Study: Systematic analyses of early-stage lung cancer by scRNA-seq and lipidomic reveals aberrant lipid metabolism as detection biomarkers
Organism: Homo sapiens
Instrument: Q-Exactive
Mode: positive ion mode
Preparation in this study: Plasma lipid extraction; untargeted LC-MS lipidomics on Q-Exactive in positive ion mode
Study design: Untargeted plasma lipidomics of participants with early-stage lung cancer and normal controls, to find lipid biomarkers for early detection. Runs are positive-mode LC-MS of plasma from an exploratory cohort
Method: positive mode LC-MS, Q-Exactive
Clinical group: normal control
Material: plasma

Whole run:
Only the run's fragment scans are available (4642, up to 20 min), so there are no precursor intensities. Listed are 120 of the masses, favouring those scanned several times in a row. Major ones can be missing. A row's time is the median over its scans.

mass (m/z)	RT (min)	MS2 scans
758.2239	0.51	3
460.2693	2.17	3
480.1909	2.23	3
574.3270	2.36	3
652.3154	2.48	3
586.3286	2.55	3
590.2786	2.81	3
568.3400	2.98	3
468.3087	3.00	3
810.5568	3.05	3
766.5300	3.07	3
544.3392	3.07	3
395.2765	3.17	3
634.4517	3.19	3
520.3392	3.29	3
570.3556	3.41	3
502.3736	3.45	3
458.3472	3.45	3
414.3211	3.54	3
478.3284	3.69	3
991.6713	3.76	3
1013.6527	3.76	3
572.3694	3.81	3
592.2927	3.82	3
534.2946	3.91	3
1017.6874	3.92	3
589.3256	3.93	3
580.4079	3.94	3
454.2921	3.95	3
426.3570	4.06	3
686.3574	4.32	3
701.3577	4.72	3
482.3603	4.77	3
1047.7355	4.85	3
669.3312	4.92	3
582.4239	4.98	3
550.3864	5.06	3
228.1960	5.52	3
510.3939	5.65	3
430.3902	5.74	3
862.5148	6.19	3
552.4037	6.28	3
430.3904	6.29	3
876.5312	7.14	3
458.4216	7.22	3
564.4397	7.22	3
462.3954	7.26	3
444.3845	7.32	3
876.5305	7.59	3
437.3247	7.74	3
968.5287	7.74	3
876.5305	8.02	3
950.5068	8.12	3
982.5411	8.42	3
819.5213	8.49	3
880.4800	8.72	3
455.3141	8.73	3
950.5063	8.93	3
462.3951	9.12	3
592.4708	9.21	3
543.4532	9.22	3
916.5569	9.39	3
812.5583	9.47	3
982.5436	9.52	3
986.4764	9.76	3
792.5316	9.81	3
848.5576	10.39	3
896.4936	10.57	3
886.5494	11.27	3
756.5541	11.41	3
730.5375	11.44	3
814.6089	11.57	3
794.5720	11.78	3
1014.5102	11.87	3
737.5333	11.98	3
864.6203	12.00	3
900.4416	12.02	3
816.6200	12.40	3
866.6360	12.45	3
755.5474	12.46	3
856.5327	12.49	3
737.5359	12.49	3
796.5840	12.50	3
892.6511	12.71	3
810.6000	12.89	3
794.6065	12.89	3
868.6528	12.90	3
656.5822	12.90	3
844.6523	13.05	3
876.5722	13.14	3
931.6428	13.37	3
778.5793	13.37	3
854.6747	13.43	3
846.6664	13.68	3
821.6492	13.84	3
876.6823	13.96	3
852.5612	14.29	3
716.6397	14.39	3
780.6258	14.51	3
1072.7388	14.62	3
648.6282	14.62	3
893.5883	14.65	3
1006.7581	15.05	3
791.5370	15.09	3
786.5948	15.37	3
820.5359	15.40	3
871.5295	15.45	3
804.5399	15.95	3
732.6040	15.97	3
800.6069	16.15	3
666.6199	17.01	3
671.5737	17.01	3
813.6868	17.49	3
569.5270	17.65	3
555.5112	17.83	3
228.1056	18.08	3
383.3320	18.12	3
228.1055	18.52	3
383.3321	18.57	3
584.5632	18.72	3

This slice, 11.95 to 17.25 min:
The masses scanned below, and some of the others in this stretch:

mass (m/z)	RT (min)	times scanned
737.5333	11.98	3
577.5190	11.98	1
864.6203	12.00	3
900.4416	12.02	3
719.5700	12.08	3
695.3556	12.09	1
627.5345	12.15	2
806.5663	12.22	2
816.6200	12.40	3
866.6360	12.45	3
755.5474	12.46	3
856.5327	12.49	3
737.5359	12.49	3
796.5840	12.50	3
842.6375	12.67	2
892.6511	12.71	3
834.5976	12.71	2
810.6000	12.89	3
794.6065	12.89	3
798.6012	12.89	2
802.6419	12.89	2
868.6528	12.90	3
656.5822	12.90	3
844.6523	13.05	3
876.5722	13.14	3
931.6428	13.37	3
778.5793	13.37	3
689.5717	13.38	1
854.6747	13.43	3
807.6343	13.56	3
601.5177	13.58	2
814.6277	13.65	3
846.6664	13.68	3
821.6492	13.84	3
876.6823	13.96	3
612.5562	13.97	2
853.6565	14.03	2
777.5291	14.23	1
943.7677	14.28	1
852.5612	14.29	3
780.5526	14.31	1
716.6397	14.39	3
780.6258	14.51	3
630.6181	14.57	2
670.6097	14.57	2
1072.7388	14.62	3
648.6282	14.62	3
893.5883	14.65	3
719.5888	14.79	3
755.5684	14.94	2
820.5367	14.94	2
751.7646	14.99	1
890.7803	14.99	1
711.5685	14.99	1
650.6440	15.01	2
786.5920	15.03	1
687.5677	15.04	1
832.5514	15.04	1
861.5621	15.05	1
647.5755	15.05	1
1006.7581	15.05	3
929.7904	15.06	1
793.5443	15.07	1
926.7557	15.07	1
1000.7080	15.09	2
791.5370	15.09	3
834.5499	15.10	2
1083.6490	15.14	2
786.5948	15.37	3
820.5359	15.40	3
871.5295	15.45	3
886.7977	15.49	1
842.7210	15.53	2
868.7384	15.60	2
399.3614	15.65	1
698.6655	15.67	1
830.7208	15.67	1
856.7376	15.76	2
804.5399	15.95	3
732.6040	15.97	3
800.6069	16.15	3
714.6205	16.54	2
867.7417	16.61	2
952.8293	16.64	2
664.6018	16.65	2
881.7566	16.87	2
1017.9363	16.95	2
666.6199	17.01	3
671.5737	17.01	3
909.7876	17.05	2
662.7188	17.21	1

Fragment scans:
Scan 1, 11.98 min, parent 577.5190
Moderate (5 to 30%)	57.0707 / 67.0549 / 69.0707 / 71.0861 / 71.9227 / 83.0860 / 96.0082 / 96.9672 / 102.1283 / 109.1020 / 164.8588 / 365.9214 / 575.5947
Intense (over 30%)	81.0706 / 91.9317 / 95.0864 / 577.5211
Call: Composition C37H69O4+; not identified further. Estimated probability 0.90. Class: Glycerolipids.
Peak formulas, by exact mass:
- 57.0707 C4H9+
- 67.0549 C5H7+
- 69.0707 C5H9+
- 71.0861 C5H11+
- 81.0706 C6H9+
- 83.0860 C6H11+
- 95.0864 C7H11+
- 109.1020 C8H13+
- 577.5211 precursor

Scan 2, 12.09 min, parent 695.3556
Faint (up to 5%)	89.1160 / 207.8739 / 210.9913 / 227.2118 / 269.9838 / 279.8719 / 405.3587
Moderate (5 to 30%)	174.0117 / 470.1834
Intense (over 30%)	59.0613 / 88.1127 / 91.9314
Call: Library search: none. No confident formula. Small ions: 88.1127 C5H14N+, 59.0613 C2H7N2+.

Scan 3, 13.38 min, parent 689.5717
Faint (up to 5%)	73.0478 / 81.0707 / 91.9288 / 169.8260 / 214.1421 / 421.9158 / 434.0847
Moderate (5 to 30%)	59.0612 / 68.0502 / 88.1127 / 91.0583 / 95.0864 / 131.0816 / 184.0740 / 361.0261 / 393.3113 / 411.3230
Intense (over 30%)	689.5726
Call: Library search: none. No confident formula. Small ions: 95.0864 C7H11+, 88.1127 C5H14N+, 81.0707 C6H9+, 68.0502 C4H6N+, 59.0612 C2H7N2+.

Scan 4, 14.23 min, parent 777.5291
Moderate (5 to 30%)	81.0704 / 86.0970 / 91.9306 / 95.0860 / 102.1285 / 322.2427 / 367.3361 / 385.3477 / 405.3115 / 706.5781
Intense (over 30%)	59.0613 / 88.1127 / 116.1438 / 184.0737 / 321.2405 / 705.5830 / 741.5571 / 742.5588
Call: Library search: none. No confident formula. Losses from the precursor: HCl to 741.5571. Small ions: 116.1438 C7H18N+, 102.1285 C6H16N+, 95.0860 C7H11+, 88.1127 C5H14N+, 86.0970 C5H12N+, 81.0704 C6H9+, 59.0613 C2H7N2+.

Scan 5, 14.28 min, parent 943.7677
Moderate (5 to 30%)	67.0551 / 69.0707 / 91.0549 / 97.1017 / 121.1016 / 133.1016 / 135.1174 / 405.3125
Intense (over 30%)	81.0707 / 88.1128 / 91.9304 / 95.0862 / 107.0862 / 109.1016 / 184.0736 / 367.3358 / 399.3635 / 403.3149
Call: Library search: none. No confident formula. Small ions: 135.1174 C10H15+, 107.0862 C8H11+, 97.1017 C7H13+, 95.0862 C7H11+, 91.0549 C7H7+, 88.1128 C5H14N+, 81.0707 C6H9+, 69.0707 C5H9+, 67.0551 C5H7+.

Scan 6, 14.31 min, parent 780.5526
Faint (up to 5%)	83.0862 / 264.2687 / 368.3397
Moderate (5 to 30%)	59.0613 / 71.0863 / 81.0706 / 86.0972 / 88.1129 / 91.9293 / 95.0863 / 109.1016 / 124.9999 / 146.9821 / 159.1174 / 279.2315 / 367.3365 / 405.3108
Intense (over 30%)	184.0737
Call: Likely the lipid PC 36:5 (C44H78NO8P, [M+H]+). Estimated probability 0.83.
Peak formulas, by exact mass:
- 71.0863 C5H11+
- 81.0706 C6H9+
- 83.0862 C6H11+
- 86.0972 C5H12N+
- 88.1129 C5H14N+
- 95.0863 C7H11+
- 109.1016 C8H13+
- 124.9999 C2H6O4P+
- 159.1174 C12H15+
- 184.0737 C5H15NO4P+
- 264.2687 C18H34N+
- 279.2315 C18H31O2+
- 367.3365 C27H43+

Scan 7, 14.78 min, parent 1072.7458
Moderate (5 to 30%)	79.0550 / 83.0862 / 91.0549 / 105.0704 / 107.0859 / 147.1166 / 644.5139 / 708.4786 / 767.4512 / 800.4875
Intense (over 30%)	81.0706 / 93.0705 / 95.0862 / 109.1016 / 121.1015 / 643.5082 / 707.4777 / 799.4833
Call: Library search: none. No confident formula. Small ions: 109.1016 C8H13+, 105.0704 C8H9+, 95.0862 C7H11+, 93.0705 C7H9+, 91.0549 C7H7+, 83.0862 C6H11+, 81.0706 C6H9+, 79.0550 C6H7+.

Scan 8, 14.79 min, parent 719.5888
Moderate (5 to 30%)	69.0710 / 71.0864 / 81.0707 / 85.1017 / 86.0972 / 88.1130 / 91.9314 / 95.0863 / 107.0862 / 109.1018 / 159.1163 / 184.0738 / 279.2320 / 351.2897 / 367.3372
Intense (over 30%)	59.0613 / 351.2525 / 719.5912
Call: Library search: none. No confident formula. Small ions: 109.1018 C8H13+, 107.0862 C8H11+, 95.0863 C7H11+, 88.1130 C5H14N+, 86.0972 C5H12N+, 85.1017 C6H13+, 81.0707 C6H9+, 71.0864 C5H11+, 69.0710 C5H9+, 59.0613 C2H7N2+.

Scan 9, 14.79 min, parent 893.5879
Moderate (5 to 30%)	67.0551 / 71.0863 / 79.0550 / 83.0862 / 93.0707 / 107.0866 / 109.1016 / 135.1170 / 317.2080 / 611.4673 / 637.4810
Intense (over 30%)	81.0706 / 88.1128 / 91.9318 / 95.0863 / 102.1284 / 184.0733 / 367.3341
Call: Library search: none. No confident formula. Small ions: 107.0866 C8H11+, 102.1284 C6H16N+, 95.0863 C7H11+, 93.0707 C7H9+, 88.1128 C5H14N+, 83.0862 C6H11+, 81.0706 C6H9+, 79.0550 C6H7+, 71.0863 C5H11+, 67.0551 C5H7+.

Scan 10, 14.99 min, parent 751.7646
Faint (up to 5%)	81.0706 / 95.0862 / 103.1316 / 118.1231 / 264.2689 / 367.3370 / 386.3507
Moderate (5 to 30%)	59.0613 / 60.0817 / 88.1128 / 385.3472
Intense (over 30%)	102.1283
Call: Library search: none. Tentative formulas, best first: C48H99N2O3+, score 0.15. Small ions: 102.1283 C6H16N+, 88.1128 C5H14N+, 60.0817 C3H10N+, 59.0613 C2H7N2+.

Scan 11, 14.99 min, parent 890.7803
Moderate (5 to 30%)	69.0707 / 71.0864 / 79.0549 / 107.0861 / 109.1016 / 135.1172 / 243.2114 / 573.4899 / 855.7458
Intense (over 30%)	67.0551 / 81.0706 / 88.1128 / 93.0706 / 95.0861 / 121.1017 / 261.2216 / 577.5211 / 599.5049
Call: Tentative composition C55H104NO7+. Estimated probability 0.86.
Peak formulas, by exact mass:
- 67.0551 C5H7+
- 69.0707 C5H9+
- 71.0864 C5H11+
- 79.0549 C6H7+
- 81.0706 C6H9+
- 93.0706 C7H9+
- 95.0861 C7H11+
- 107.0861 C8H11+
- 109.1016 C8H13+
- 121.1017 C9H13+
- 135.1172 C10H15+
- 243.2114 C18H27+
- 261.2216 C18H29O+
- 573.4899 C37H65O4+
- 577.5211 C37H69O4+
- 855.7458 C55H99O6+ (H2O + NH3 lost)

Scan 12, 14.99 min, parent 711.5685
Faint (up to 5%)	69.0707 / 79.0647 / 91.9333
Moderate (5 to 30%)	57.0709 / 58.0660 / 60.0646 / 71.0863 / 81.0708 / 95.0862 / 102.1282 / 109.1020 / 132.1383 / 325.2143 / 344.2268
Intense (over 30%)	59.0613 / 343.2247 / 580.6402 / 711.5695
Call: Tentative composition C47H76NaO3+.

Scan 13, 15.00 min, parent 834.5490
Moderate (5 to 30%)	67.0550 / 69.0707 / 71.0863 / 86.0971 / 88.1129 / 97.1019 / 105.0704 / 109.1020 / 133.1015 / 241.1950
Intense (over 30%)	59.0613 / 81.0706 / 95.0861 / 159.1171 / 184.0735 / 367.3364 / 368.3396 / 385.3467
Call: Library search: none. No confident formula. Small ions: 109.1020 C8H13+, 105.0704 C8H9+, 97.1019 C7H13+, 95.0861 C7H11+, 88.1129 C5H14N+, 86.0971 C5H12N+, 81.0706 C6H9+, 71.0863 C5H11+, 69.0707 C5H9+, 67.0550 C5H7+, 59.0613 C2H7N2+.

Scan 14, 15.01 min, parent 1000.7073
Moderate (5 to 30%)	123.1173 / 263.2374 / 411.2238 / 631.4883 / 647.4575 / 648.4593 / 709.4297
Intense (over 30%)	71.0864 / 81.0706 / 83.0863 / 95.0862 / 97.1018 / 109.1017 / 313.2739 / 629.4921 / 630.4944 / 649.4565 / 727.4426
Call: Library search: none. No confident formula. Small ions: 109.1017 C8H13+, 97.1018 C7H13+, 95.0862 C7H11+, 83.0863 C6H11+, 81.0706 C6H9+, 71.0864 C5H11+.

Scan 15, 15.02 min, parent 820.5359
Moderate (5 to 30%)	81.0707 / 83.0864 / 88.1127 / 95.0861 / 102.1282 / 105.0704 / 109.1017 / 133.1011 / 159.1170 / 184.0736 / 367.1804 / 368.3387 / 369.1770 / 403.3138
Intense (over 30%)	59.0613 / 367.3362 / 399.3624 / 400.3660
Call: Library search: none. No confident formula. Small ions: 109.1017 C8H13+, 105.0704 C8H9+, 102.1282 C6H16N+, 95.0861 C7H11+, 88.1127 C5H14N+, 83.0864 C6H11+, 81.0707 C6H9+, 59.0613 C2H7N2+.

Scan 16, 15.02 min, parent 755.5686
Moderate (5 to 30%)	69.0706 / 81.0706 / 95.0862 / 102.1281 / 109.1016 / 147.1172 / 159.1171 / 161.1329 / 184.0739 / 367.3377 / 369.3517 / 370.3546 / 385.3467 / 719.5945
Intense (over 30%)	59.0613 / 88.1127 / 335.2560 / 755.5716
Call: Tentative composition C49H80KO3+. Another ion of the same compound would help confirm this.

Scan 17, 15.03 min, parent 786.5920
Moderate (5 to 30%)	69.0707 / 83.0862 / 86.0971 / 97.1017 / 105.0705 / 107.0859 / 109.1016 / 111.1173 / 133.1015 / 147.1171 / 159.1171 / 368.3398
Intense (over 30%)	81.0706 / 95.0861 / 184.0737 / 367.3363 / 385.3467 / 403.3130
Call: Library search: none. No confident formula. Small ions: 111.1173 C8H15+, 109.1016 C8H13+, 107.0859 C8H11+, 105.0705 C8H9+, 97.1017 C7H13+, 95.0861 C7H11+, 86.0971 C5H12N+, 83.0862 C6H11+, 81.0706 C6H9+, 69.0707 C5H9+.

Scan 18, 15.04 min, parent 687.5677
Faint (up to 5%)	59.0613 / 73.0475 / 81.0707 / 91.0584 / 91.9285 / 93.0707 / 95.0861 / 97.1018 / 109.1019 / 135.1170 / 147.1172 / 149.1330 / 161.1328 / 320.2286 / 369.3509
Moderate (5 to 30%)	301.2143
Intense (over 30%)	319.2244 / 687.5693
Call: Tentative composition C45H76NaO3+. Estimated probability 0.73.
Peak formulas, by exact mass:
- 81.0707 C6H9+
- 95.0861 C7H11+
- 109.1019 C8H13+
- 147.1172 C11H15+
- 161.1328 C12H17+
- 301.2143 C18H30NaO2+
- 319.2244 C18H32NaO3+
- 687.5693 precursor

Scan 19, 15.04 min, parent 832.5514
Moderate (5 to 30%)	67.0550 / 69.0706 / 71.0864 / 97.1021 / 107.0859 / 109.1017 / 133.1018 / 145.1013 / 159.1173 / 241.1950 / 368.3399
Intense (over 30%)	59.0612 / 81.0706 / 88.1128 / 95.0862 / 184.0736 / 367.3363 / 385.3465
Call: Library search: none. No confident formula. Small ions: 133.1018 C10H13+, 109.1017 C8H13+, 97.1021 C7H13+, 95.0862 C7H11+, 88.1128 C5H14N+, 81.0706 C6H9+, 71.0864 C5H11+, 69.0706 C5H9+, 67.0550 C5H7+, 59.0612 C2H7N2+.

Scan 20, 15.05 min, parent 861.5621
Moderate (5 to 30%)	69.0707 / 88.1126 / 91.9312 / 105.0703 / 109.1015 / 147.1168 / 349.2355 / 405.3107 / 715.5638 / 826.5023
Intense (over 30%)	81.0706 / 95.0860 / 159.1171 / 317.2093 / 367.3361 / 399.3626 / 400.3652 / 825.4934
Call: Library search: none. No confident formula. Small ions: 105.0703 C8H9+, 95.0860 C7H11+, 88.1126 C5H14N+, 81.0706 C6H9+, 69.0707 C5H9+.

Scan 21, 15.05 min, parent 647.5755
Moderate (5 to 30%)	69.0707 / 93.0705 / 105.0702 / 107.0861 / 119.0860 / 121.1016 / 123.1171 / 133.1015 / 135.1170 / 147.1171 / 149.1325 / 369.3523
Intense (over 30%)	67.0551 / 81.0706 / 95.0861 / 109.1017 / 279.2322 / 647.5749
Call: Tentatively the lipid CE 18:3 (C45H74O2, [M+H]+). Estimated probability 0.58.
Peak formulas, by exact mass:
- 67.0551 C5H7+
- 69.0707 C5H9+
- 81.0706 C6H9+
- 93.0705 C7H9+
- 95.0861 C7H11+
- 105.0702 C8H9+
- 107.0861 C8H11+
- 109.1017 C8H13+
- 119.0860 C9H11+
- 121.1016 C9H13+
- 123.1171 C9H15+
- 133.1015 C10H13+
- 135.1170 C10H15+
- 147.1171 C11H15+
- 149.1325 C11H17+
- 279.2322 C18H31O2+
- 369.3523 C27H45+
- 647.5749 precursor

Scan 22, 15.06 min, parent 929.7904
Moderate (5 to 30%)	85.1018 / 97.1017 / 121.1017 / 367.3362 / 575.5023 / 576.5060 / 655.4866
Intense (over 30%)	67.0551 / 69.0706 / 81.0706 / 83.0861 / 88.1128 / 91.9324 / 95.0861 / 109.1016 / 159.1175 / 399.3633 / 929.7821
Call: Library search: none. No confident formula. Small ions: 121.1017 C9H13+, 109.1016 C8H13+, 97.1017 C7H13+, 95.0861 C7H11+, 88.1128 C5H14N+, 85.1018 C6H13+, 83.0861 C6H11+, 81.0706 C6H9+, 69.0706 C5H9+, 67.0551 C5H7+.

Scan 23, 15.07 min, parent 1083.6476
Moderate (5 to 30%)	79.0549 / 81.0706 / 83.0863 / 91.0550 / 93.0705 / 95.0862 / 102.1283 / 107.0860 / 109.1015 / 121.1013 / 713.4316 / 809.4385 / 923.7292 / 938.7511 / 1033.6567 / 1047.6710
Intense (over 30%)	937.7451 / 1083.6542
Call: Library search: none. No confident formula. Losses from the precursor: HCl to 1047.6710. Small ions: 107.0860 C8H11+, 102.1283 C6H16N+, 95.0862 C7H11+, 93.0705 C7H9+, 91.0550 C7H7+, 83.0863 C6H11+, 81.0706 C6H9+, 79.0549 C6H7+.

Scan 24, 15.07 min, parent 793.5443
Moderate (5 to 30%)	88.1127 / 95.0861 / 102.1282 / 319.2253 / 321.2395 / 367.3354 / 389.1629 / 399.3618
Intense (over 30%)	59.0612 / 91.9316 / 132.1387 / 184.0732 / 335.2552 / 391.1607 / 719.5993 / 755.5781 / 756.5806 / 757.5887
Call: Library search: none. No confident formula. Small ions: 132.1387 C7H18NO+, 102.1282 C6H16N+, 95.0861 C7H11+, 88.1127 C5H14N+, 59.0612 C2H7N2+.

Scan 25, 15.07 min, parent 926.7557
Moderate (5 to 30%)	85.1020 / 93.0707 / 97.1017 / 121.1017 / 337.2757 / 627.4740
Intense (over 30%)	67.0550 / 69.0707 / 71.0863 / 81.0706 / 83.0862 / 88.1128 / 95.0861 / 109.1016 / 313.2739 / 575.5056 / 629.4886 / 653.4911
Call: Tentative composition C61H100NO5+. Another ion of the same compound would help confirm this. Estimated probability 0.68.
Peak formulas, by exact mass:
- 67.0550 C5H7+
- 69.0707 C5H9+
- 71.0863 C5H11+
- 81.0706 C6H9+
- 83.0862 C6H11+
- 85.1020 C6H13+
- 88.1128 C5H14N+
- 93.0707 C7H9+
- 95.0861 C7H11+
- 97.1017 C7H13+
- 109.1016 C8H13+
- 121.1017 C9H13+
- 313.2739 C19H37O3+
- 337.2757 C21H37O3+
- 575.5056 C37H67O4+
- 653.4911 C45H65O3+

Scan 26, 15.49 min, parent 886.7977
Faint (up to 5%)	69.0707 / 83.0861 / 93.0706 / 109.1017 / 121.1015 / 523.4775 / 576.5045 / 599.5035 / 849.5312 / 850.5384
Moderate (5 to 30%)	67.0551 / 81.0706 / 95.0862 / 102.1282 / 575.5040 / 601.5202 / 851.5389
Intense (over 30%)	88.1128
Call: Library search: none. No confident formula. Small ions: 102.1282 C6H16N+, 95.0862 C7H11+, 88.1128 C5H14N+, 81.0706 C6H9+, 67.0551 C5H7+.

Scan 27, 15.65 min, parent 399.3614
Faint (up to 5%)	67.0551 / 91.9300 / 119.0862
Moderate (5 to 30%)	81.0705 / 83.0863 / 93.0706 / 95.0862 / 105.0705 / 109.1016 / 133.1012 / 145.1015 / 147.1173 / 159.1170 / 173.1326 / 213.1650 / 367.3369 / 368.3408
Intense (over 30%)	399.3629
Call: Composition C28H47O+; not identified further. Estimated probability 0.99. Class: Steroids and steroid derivatives.
Peak formulas, by exact mass:
- 67.0551 C5H7+
- 81.0705 C6H9+
- 83.0863 C6H11+
- 93.0706 C7H9+
- 95.0862 C7H11+
- 105.0705 C8H9+
- 109.1016 C8H13+
- 119.0862 C9H11+
- 133.1012 C10H13+
- 145.1015 C11H13+
- 147.1173 C11H15+
- 159.1170 C12H15+
- 173.1326 C13H17+
- 213.1650 C16H21+
- 367.3369 C27H43+ (CH4O lost)
- 399.3629 precursor

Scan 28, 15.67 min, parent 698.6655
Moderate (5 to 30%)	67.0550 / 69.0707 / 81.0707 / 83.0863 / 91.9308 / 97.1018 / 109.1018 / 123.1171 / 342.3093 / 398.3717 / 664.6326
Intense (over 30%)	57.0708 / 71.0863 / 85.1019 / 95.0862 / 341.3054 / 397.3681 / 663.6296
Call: Composition C43H88NO5+; not identified further. Estimated probability 1.00. Class: Glycerolipids.
Peak formulas, by exact mass:
- 57.0708 C4H9+
- 67.0550 C5H7+
- 69.0707 C5H9+
- 71.0863 C5H11+
- 81.0707 C6H9+
- 83.0863 C6H11+
- 85.1019 C6H13+
- 95.0862 C7H11+
- 97.1018 C7H13+
- 109.1018 C8H13+
- 123.1171 C9H15+
- 341.3054 C21H41O3+
- 397.3681 C25H49O3+
- 663.6296 C43H83O4+ (H2O + NH3 lost)

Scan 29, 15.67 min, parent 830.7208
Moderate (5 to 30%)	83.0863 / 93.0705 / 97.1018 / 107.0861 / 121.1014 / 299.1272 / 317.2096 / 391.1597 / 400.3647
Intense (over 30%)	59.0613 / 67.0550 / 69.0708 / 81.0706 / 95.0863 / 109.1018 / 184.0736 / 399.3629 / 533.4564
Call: Precursor ion composition C52H96NO6+; no structure assigned.
Peak formulas, by exact mass:
- 67.0550 C5H7+
- 69.0708 C5H9+
- 81.0706 C6H9+
- 83.0863 C6H11+
- 93.0705 C7H9+
- 95.0863 C7H11+
- 97.1018 C7H13+
- 107.0861 C8H11+
- 109.1018 C8H13+
- 121.1014 C9H13+
- 299.1272 C18H19O4+
- 399.3629 C28H47O+
- 533.4564 C34H61O4+

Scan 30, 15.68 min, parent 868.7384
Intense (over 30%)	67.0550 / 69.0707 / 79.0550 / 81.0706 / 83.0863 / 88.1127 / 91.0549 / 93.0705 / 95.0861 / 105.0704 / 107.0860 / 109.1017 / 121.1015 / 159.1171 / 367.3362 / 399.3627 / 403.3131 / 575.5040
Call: Composition C55H98NO6+; not identified further. Estimated probability 0.99. Class: Glycerolipids.
Peak formulas, by exact mass:
- 67.0550 C5H7+
- 69.0707 C5H9+
- 79.0550 C6H7+
- 81.0706 C6H9+
- 83.0863 C6H11+
- 91.0549 C7H7+
- 93.0705 C7H9+
- 95.0861 C7H11+
- 105.0704 C8H9+
- 107.0860 C8H11+
- 109.1017 C8H13+
- 121.1015 C9H13+
- 159.1171 C12H15+
- 367.3362 C27H43+
- 399.3627 C28H47O+
- 575.5040 C37H67O4+

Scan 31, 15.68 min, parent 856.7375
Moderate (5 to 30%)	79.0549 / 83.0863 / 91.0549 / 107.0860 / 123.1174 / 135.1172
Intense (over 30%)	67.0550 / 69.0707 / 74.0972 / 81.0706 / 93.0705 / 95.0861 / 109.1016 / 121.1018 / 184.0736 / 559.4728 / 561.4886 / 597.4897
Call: Precursor ion composition C54H98NO6+; no structure assigned.
Peak formulas, by exact mass:
- 67.0550 C5H7+
- 69.0707 C5H9+
- 74.0972 C4H12N+
- 79.0549 C6H7+
- 81.0706 C6H9+
- 83.0863 C6H11+
- 91.0549 C7H7+
- 93.0705 C7H9+
- 95.0861 C7H11+
- 107.0860 C8H11+
- 109.1016 C8H13+
- 121.1018 C9H13+
- 123.1174 C9H15+
- 135.1172 C10H15+
- 559.4728 C36H63O4+
- 561.4886 C36H65O4+
- 597.4897 C39H65O4+

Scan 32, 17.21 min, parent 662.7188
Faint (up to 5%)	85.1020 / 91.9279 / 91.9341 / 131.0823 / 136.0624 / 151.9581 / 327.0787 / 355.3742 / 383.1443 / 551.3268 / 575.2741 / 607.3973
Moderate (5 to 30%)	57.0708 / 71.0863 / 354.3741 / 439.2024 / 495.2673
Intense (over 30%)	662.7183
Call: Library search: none. No confident formula. Small ions: 85.1020 C6H13+, 71.0863 C5H11+, 57.0708 C4H9+.

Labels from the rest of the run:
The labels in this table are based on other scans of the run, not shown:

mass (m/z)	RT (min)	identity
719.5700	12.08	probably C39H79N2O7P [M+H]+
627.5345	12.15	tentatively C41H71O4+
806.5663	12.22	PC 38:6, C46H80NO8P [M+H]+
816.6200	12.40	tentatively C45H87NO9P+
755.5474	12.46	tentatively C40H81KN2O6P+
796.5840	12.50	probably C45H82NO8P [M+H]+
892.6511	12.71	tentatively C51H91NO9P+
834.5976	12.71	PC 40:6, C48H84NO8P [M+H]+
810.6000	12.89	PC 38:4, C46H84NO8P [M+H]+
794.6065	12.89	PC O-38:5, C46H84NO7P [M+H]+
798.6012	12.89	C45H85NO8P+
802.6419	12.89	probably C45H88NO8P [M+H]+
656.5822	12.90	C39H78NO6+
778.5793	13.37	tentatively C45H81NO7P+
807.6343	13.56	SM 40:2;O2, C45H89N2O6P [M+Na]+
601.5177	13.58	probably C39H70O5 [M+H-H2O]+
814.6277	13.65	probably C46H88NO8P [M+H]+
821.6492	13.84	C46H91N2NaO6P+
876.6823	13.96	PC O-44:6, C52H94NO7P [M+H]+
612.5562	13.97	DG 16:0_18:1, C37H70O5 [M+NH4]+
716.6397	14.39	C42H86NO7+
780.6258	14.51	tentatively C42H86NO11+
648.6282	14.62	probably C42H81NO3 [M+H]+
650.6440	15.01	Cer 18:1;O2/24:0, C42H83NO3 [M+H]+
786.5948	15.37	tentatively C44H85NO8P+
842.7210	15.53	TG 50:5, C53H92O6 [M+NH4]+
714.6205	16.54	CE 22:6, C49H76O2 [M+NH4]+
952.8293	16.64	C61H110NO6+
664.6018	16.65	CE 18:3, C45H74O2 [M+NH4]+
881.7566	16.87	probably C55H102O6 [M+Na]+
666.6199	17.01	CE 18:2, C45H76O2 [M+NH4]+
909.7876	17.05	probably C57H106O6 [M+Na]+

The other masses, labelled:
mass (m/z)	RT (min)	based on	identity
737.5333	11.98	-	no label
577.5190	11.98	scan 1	C37H69O4+
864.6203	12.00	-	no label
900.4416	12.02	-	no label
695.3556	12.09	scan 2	no label
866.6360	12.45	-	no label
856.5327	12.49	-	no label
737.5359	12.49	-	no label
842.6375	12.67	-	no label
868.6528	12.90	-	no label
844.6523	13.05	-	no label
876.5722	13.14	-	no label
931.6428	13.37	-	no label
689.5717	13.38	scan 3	no label
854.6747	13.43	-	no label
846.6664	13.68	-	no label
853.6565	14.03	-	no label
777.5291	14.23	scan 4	no label
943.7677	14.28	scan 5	no label
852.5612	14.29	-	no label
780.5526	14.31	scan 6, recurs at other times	likely PC 36:5, C44H78NO8P [M+H]+ (perhaps background, or a peak's tail)
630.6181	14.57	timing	probably [M+H-H2O]+ of the molecule that gives 648.6282 (C42H81NO3)
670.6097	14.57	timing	probably [M+Na]+ of the molecule that gives 648.6282 (C42H81NO3)
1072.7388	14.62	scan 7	no label
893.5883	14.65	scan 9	no label
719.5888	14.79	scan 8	no label
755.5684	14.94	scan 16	tentatively C49H80KO3+
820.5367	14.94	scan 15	no label
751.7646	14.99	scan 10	no label
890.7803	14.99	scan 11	tentatively C55H104NO7+
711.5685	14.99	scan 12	tentatively C47H76NaO3+
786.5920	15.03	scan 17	no label
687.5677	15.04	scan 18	tentatively C45H76NaO3+
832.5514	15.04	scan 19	no label
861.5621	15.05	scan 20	no label
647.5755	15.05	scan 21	tentatively CE 18:3, C45H74O2 [M+H]+
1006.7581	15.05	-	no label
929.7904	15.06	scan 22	no label
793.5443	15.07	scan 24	no label
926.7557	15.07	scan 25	tentatively C61H100NO5+
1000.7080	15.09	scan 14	no label
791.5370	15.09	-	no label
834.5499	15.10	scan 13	no label
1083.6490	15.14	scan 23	no label
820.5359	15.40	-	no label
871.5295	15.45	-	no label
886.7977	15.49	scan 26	no label
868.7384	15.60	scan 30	C55H98NO6+
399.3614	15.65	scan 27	C28H47O+
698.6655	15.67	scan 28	C43H88NO5+
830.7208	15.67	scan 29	C52H96NO6+
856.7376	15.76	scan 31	C54H98NO6+
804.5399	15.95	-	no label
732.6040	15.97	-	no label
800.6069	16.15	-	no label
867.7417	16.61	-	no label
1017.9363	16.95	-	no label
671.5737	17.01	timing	probably [M+Na]+ of the molecule that gives 666.6199 (CE 18:2)
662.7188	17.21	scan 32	no label

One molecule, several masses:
- At 14.62 min, 3 masses probably come from one molecule, C42H81NO3: 648.6282 [M+H]+, 670.6097 [M+Na]+ and 630.6181 [M+H-H2O]+.
- At 17.01 min, 2 masses probably come from one molecule, CE 18:2 (C45H76O2): 666.6199 [M+NH4]+ and 671.5737 [M+Na]+.